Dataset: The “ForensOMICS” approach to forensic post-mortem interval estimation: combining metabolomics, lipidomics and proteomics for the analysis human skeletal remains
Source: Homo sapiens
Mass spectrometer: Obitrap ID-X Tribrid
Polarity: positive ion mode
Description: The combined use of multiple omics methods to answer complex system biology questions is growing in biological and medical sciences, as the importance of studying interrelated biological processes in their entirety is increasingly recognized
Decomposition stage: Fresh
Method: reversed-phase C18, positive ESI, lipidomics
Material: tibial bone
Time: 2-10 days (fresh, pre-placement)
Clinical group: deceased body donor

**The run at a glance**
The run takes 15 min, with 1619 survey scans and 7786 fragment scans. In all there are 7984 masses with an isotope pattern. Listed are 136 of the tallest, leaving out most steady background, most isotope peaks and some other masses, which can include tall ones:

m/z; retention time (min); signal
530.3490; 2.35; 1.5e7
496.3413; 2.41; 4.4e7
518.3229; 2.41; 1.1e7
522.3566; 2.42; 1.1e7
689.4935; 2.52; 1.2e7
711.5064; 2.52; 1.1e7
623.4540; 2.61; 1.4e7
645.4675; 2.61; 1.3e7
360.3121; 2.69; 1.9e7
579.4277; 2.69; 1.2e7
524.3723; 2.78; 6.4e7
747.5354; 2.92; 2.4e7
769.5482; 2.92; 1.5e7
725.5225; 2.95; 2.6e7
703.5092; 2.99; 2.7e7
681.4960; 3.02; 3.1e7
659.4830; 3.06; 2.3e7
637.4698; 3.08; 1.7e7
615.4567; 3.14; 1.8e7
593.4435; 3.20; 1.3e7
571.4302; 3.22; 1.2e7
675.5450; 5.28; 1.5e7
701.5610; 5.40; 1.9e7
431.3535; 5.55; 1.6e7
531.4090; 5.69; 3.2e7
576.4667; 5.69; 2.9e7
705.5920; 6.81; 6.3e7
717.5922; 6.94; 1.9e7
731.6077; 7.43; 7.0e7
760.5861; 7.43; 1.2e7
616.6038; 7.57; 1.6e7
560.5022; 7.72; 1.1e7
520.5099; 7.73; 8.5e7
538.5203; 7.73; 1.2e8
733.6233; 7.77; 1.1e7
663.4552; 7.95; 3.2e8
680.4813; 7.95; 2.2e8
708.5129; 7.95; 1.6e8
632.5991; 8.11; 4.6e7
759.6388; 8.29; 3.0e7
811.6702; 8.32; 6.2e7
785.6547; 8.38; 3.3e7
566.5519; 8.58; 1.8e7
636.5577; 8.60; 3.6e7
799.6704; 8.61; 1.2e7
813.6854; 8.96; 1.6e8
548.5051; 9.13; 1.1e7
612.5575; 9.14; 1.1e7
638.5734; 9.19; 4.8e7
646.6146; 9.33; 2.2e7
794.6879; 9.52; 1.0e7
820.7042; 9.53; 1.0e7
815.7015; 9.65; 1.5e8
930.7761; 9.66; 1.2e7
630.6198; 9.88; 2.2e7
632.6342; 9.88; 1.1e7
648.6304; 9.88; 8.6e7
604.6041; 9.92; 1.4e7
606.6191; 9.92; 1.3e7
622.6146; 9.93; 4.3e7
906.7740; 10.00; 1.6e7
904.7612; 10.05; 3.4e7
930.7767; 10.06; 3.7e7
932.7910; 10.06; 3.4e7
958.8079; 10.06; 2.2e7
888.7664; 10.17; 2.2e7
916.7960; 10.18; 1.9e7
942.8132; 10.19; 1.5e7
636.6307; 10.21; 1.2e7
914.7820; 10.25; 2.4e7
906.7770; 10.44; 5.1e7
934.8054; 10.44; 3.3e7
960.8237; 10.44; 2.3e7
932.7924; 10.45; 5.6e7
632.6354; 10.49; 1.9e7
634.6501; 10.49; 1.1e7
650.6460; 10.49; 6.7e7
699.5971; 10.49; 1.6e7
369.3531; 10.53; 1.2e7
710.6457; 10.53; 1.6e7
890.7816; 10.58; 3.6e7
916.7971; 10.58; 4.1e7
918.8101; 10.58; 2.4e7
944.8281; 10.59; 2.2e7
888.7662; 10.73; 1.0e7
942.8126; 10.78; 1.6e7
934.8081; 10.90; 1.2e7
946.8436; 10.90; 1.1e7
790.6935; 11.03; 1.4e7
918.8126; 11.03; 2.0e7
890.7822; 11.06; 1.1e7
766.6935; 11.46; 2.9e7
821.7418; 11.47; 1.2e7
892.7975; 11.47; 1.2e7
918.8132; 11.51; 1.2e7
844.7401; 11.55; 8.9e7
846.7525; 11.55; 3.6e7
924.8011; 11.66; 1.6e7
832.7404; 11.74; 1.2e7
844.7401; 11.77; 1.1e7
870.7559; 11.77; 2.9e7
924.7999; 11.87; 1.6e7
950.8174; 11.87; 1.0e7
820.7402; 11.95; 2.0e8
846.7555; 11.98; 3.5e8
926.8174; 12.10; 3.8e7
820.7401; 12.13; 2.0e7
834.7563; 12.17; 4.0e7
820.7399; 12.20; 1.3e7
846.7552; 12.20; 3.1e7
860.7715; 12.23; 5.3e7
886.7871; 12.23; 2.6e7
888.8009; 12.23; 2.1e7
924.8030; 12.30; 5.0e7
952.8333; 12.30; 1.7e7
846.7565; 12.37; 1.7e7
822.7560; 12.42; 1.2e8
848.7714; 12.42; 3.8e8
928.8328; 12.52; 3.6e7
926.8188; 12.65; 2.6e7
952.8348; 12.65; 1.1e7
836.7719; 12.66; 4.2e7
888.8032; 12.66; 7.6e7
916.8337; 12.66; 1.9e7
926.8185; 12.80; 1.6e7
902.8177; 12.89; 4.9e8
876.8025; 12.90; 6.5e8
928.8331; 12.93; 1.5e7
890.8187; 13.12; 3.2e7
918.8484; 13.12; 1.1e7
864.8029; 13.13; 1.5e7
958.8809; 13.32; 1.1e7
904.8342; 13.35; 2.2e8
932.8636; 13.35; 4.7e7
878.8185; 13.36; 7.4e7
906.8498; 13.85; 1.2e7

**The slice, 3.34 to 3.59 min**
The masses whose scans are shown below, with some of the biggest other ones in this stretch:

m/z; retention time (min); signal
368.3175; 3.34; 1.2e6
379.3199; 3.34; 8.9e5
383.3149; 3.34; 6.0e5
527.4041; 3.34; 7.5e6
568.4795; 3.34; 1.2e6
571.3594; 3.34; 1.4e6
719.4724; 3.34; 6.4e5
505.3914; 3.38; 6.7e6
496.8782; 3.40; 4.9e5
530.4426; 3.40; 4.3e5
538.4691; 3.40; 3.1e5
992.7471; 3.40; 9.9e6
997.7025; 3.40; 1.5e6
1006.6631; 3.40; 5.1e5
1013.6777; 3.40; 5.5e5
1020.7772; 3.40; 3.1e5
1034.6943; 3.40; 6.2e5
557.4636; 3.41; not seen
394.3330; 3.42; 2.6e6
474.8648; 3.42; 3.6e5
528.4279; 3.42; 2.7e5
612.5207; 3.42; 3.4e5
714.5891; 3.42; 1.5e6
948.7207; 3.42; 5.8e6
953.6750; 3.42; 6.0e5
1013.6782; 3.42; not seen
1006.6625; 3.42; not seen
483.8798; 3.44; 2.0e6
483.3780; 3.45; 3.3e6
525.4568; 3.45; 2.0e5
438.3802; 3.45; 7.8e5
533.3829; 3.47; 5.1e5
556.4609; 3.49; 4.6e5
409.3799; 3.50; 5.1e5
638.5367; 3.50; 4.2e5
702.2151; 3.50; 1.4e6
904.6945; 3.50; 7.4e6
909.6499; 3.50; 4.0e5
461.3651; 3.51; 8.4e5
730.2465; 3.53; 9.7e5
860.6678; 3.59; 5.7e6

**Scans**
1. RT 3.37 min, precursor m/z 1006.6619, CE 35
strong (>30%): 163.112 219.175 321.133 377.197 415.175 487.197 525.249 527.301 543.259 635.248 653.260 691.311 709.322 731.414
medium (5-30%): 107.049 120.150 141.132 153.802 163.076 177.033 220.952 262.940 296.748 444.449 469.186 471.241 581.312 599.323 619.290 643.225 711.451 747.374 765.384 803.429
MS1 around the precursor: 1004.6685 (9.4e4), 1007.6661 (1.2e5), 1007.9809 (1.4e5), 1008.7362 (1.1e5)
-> Tentative composition C59H92NO12+. (p = 0.58).
Assigned peaks: 765.384 C43H57O12+ | 731.414 C44H59O9+ | 711.451 C45H61NO6+• | 709.322 C39H49O12+ | 653.260 C35H41O12+ | 619.290 C36H43O9+ | 599.323 C34H47O9+ | 581.312 C34H45O8+ | 487.197 C26H31O9+ | 471.241 C30H33NO4+• | 469.186 C26H29O8+ | 415.175 C23H27O7+ | 377.197 C21H29O6+ | 321.133 C17H21O6+ | 219.175 C15H23O+ | 163.112 C11H15O+ | 163.076 C10H11O2+ | 107.049 C7H7O+

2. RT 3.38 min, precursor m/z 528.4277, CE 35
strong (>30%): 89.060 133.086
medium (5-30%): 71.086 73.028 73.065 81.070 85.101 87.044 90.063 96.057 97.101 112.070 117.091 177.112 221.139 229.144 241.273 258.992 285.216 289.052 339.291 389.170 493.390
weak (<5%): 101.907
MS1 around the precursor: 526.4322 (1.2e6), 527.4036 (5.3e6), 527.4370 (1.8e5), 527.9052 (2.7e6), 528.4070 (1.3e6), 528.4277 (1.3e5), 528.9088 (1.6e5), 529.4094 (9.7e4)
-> Likely formula C30H54O6 ([M+NH4]+, ion C30H58NO6+). (p = 0.93) Class: Glycerolipids. A better scan would help confirm this. The spectrum may be mixed.
Assigned peaks: 493.390 C30H53O5+ (H2O + NH3 lost) | 339.291 C21H39O3+ | 229.144 C12H21O4+ | 117.091 C6H13O2+ | 97.101 C7H13+ | 87.044 C4H7O2+ | 85.101 C6H13+ | 81.070 C6H9+ | 73.065 C4H9O+ | 73.028 C3H5O2+ | 71.086 C5H11+

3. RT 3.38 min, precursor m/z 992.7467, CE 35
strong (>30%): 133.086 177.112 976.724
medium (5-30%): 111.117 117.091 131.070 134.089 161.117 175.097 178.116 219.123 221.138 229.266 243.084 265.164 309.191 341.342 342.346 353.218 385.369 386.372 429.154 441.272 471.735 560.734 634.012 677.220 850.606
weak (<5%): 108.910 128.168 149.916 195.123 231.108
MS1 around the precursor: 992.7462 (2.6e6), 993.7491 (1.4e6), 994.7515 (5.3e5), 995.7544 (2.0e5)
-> Tentatively CCCCCCCCCCCCCCCCCCOCCOCCOCCOCCOCCOCCOCCOCCOCCOCCOCCOCCOCCOCCOCCOCCO or a related isomer (C50H102O17, [M+NH4]+). (p = 0.52).
Candidates for C50H102O17 [M+NH4]+, with the chance of each: 32% CCCCCCCCCCCCCCCCCCOCCOCCOCCOCCOCCOCCOCCOCCOCCOCCOCCOCCOCCOCCOCCOCCO | 5% CC(C)CCCCCCCCCCCCCCCOCCOCCOCCOCCOCCOCCOCCOCCOCCOCCOCCOCCOCCOCCOCCOCCO | 3% CCCCCCCCCCCCCCCCCCCOCC(CO)OCCOCCOCCOCCOCCOCCOCCOCCOCCOCCOCCOCCOCCOCCO (in silico) | 60% none of these
Assigned peaks: 385.369 C27H47N+• | 353.218 C16H33O8+ | 341.342 C22H45O2+ | 309.191 C14H29O7+ | 265.164 C12H25O6+ | 221.138 C10H21O5+ | 219.123 C10H19O5+ | 195.123 C8H19O5+ | 177.112 C8H17O4+ | 175.097 C8H15O4+ | 161.117 C8H17O3+ | 131.070 C6H11O3+ | 117.091 C6H13O2+ | 111.117 C8H15+

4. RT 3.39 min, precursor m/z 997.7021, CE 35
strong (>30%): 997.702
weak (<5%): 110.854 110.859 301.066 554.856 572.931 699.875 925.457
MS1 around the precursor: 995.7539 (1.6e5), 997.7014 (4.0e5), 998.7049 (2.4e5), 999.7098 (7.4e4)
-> Comes out with scan 3, and the two masses fit one molecule, C50H102O17, as [M+NH4]+ there and [M+Na]+ here. That would make the ion C50H102NaO17+.

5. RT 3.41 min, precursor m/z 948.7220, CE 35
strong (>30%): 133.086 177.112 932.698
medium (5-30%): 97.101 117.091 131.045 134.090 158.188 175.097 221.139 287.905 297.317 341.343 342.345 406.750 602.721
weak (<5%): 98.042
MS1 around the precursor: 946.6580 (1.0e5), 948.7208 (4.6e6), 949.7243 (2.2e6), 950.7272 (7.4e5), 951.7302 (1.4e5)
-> Tentatively CCCCCCCCCCCCCCCCCCOCCOCCOCCOCCOCCOCCOCCOCCOCCOCCOCCOCCOCCOCCOCCO or a related isomer (C48H98O16, [M+NH4]+). (p = 0.52).
Candidates for C48H98O16 [M+NH4]+, with the chance of each: 42% CCCCCCCCCCCCCCCCCCOCCOCCOCCOCCOCCOCCOCCOCCOCCOCCOCCOCCOCCOCCOCCO | 58% none of these
Assigned peaks: 341.343 C22H45O2+ | 221.139 C10H21O5+ | 177.112 C8H17O4+ | 175.097 C8H15O4+ | 117.091 C6H13O2+ | 97.101 C7H13+

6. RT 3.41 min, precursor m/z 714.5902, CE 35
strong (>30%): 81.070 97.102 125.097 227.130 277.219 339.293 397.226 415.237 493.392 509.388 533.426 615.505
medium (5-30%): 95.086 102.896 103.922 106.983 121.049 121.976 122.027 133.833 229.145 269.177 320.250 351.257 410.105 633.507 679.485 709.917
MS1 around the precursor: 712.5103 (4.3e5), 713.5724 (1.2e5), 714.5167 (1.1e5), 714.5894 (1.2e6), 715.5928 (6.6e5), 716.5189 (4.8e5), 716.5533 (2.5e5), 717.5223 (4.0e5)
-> Low-mass fragments fit 125.097 C8H13O+, 97.102 C7H13+, 95.086 C7H11+, 81.070 C6H9+.

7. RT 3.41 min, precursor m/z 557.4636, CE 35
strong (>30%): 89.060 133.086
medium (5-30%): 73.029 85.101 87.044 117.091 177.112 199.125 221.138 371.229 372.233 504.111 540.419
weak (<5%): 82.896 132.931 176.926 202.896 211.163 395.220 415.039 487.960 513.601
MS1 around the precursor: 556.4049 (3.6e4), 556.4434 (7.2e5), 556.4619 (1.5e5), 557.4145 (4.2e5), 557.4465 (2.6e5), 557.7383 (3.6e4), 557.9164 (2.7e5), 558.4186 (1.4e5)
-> Low-mass fragments fit 117.091 C6H13O2+, 89.060 C4H9O2+, 87.044 C4H7O2+, 85.101 C6H13+, 73.029 C3H5O2+. Commonly read as 89.060 (polyethylene glycol unit), though other structures fit.

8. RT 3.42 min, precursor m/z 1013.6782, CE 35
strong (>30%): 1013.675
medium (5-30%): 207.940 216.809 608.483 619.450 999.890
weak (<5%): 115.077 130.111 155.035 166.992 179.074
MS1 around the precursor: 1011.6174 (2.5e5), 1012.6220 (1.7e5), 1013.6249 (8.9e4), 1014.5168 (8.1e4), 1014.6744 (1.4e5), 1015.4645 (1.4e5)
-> Tentative composition C50H102KO17+. Another ion of the same compound would help confirm this.

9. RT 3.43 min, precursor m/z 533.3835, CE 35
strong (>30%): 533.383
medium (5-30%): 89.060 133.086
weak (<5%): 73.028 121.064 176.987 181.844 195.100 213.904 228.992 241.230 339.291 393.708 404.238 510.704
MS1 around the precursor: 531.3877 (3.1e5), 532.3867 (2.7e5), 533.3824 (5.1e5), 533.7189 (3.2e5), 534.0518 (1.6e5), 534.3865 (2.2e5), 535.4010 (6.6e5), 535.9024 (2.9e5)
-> Tentative composition C30H54NaO6+.
Assigned peaks: 533.383 C30H54NaO6+ precursor | 339.291 C21H39O3+ | 195.100 C9H16NaO3+ | 121.064 C8H9O+ | 73.028 C3H5O2+

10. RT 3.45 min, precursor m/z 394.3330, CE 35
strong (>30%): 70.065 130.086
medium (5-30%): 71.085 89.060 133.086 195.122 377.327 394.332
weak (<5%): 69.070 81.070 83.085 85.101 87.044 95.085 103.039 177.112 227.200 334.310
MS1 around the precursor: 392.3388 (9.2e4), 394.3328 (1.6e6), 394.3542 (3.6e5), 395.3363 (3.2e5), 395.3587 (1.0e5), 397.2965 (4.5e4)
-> Tentative composition C24H44NO3+. A better scan would help confirm this. (p = 0.70).
Assigned peaks: 394.332 C24H44NO3+ precursor | 130.086 C6H12NO2+ | 71.085 C5H11+ | 70.065 C4H8N+

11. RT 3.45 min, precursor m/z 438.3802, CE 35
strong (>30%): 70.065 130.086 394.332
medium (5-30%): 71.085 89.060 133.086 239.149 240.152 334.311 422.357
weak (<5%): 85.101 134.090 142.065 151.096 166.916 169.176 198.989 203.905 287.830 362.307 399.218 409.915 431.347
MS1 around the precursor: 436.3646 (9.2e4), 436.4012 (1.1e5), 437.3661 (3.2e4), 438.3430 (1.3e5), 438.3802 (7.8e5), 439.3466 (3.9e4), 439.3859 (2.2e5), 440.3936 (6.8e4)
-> Tentative composition C23H52NO6+. This spectrum alone may not be enough to confirm it. (p = 0.63).
Assigned peaks: 334.311 C22H40NO+ | 239.149 C10H23O6+ | 71.085 C5H11+

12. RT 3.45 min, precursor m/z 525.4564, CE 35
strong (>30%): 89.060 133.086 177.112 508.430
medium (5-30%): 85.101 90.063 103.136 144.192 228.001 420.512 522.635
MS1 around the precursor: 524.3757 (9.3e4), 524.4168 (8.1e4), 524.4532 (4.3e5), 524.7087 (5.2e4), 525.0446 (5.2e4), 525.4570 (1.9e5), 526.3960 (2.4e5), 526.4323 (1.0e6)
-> Neutral losses: NH3 to 508.430. Low-mass fragments fit 89.060 C4H9O2+, 85.101 C6H13+. Commonly read as 89.060 (polyethylene glycol unit), though other structures fit.

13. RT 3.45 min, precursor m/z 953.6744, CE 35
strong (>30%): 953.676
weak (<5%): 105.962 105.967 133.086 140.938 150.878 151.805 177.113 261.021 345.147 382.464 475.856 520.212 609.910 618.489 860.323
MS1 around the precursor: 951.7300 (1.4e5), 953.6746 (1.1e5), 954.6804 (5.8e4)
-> Comes out with scan 5, and together they fit one molecule, C48H98O16, as [M+NH4]+ there and [M+Na]+ here. So this ion is probably C48H98NaO16+.

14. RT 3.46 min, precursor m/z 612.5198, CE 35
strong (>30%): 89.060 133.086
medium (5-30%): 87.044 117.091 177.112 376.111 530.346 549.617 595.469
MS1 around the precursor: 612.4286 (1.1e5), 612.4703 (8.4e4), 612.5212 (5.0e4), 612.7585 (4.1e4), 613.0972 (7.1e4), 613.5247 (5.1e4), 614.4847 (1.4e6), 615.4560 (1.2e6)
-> Low-mass fragments fit 117.091 C6H13O2+, 89.060 C4H9O2+, 87.044 C4H7O2+. Commonly read as 89.060 (polyethylene glycol unit), though other structures fit. The spectrum may be mixed.

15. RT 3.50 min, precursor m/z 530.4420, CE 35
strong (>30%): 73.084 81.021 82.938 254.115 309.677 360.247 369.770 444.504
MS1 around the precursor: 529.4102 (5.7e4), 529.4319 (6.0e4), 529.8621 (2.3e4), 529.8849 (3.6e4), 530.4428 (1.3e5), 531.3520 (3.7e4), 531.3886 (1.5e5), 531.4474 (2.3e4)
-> Tentative composition C30H60NO6+. A better scan would help confirm this. Much of the strong signal is not assigned to this ion.

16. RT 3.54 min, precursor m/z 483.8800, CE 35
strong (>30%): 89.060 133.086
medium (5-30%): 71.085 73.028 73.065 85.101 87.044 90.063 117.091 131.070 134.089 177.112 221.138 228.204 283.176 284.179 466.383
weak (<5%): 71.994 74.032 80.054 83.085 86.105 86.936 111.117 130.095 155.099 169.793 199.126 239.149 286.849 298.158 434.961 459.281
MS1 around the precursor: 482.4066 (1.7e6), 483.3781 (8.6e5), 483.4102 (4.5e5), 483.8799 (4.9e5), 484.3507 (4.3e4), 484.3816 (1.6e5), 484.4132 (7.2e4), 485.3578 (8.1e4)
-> Low-mass fragments fit 131.070 C6H11O3+, 117.091 C6H13O2+, 89.060 C4H9O2+, 87.044 C4H7O2+, 85.101 C6H13+, 73.065 C4H9O+, 73.028 C3H5O2+, 71.085 C5H11+. Commonly read as 89.060 (polyethylene glycol unit), though other structures fit. The spectrum may be mixed.

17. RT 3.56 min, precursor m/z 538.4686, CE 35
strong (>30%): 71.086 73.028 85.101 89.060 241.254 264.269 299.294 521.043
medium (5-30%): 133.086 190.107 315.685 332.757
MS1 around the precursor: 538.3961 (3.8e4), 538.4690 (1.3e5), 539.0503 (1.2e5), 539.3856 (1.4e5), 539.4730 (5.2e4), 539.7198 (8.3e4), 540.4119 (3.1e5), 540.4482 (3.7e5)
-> Tentative composition C29H64NO7+. (p = 0.61) The spectrum may be mixed.
Assigned peaks: 264.269 C18H34N+ | 190.107 C8H16NO4+ | 85.101 C6H13+ | 73.028 C3H5O2+ | 71.086 C5H11+

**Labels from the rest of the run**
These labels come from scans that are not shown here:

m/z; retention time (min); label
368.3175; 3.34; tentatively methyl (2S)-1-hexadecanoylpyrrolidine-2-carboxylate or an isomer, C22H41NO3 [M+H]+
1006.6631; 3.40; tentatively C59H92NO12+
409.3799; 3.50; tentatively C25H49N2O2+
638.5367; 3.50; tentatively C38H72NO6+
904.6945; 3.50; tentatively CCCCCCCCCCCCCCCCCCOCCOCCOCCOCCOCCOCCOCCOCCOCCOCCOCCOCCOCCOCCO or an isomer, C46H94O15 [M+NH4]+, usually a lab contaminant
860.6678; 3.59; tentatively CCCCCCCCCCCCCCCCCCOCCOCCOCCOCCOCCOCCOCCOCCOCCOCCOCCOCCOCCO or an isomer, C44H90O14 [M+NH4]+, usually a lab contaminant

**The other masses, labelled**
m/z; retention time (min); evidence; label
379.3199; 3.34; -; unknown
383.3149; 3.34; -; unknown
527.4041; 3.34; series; likely a PEG-type polymer or detergent, one of a series with steps of C2H4O
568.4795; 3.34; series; likely a PEG-type polymer or detergent, one of a series with steps of C2H4O
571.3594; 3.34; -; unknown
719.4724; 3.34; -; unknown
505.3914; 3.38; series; likely a PEG-type polymer or detergent, one of a series with steps of C2H4O
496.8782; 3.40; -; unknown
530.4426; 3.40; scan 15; tentatively C30H60NO6+ (the spectrum may be mixed)
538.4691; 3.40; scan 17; tentatively C29H64NO7+ (the spectrum may be mixed)
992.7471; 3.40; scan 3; tentatively CCCCCCCCCCCCCCCCCCOCCOCCOCCOCCOCCOCCOCCOCCOCCOCCOCCOCCOCCOCCOCCOCCO or an isomer, C50H102O17 [M+NH4]+, usually a lab contaminant
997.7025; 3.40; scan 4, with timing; probably [M+Na]+ of the molecule that gives 992.7471 (C50H102O17), usually a lab contaminant
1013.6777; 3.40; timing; probably [M+K]+ of the molecule that gives 992.7471 (C50H102O17), usually a lab contaminant
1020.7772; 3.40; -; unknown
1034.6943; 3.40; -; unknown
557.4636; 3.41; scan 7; unknown
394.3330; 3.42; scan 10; tentatively C24H44NO3+
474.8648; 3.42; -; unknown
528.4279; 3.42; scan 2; probably C30H54O6 [M+NH4]+ (the spectrum may be mixed)
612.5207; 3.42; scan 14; unknown
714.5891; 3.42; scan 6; unknown
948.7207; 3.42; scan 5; tentatively CCCCCCCCCCCCCCCCCCOCCOCCOCCOCCOCCOCCOCCOCCOCCOCCOCCOCCOCCOCCOCCO or an isomer, C48H98O16 [M+NH4]+, usually a lab contaminant
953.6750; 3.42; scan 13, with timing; probably [M+Na]+ of the molecule that gives 948.7207 (C48H98O16), usually a lab contaminant
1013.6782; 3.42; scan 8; tentatively C50H102KO17+ (not in the survey scan, so doubtful)
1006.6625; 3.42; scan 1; tentatively C59H92NO12+ (not in the survey scan, so doubtful)
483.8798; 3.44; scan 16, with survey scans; probably an isotope peak of 483.3780
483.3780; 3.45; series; likely a PEG-type polymer or detergent, one of a series with steps of C2H4O
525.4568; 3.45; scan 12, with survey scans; probably an isotope peak of 524.4535
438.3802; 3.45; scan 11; tentatively C23H52NO6+
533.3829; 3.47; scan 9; tentatively C30H54NaO6+
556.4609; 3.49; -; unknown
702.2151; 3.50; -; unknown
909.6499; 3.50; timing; probably [M+Na]+ of the molecule that gives 904.6945 (C46H94O15), usually a lab contaminant
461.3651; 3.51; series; likely a PEG-type polymer or detergent, one of a series with steps of C2H4O
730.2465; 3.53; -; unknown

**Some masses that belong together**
- At 3.40 min, 3 masses probably come from one molecule, tentatively CCCCCCCCCCCCCCCCCCOCCOCCOCCOCCOCCOCCOCCOCCOCCOCCOCCOCCOCCOCCOCCOCCO or an isomer (C50H102O17), usually a lab contaminant: 992.7471 [M+NH4]+, 997.7025 [M+Na]+ and 1013.6777 [M+K]+.
- At 3.42 min, 2 masses probably come from one molecule, tentatively CCCCCCCCCCCCCCCCCCOCCOCCOCCOCCOCCOCCOCCOCCOCCOCCOCCOCCOCCOCCOCCO or an isomer (C48H98O16), usually a lab contaminant: 948.7207 [M+NH4]+ and 953.6750 [M+Na]+.
- At 3.50 min, 2 masses probably come from one molecule, tentatively CCCCCCCCCCCCCCCCCCOCCOCCOCCOCCOCCOCCOCCOCCOCCOCCOCCOCCOCCOCCO or an isomer (C46H94O15), usually a lab contaminant: 904.6945 [M+NH4]+ and 909.6499 [M+Na]+.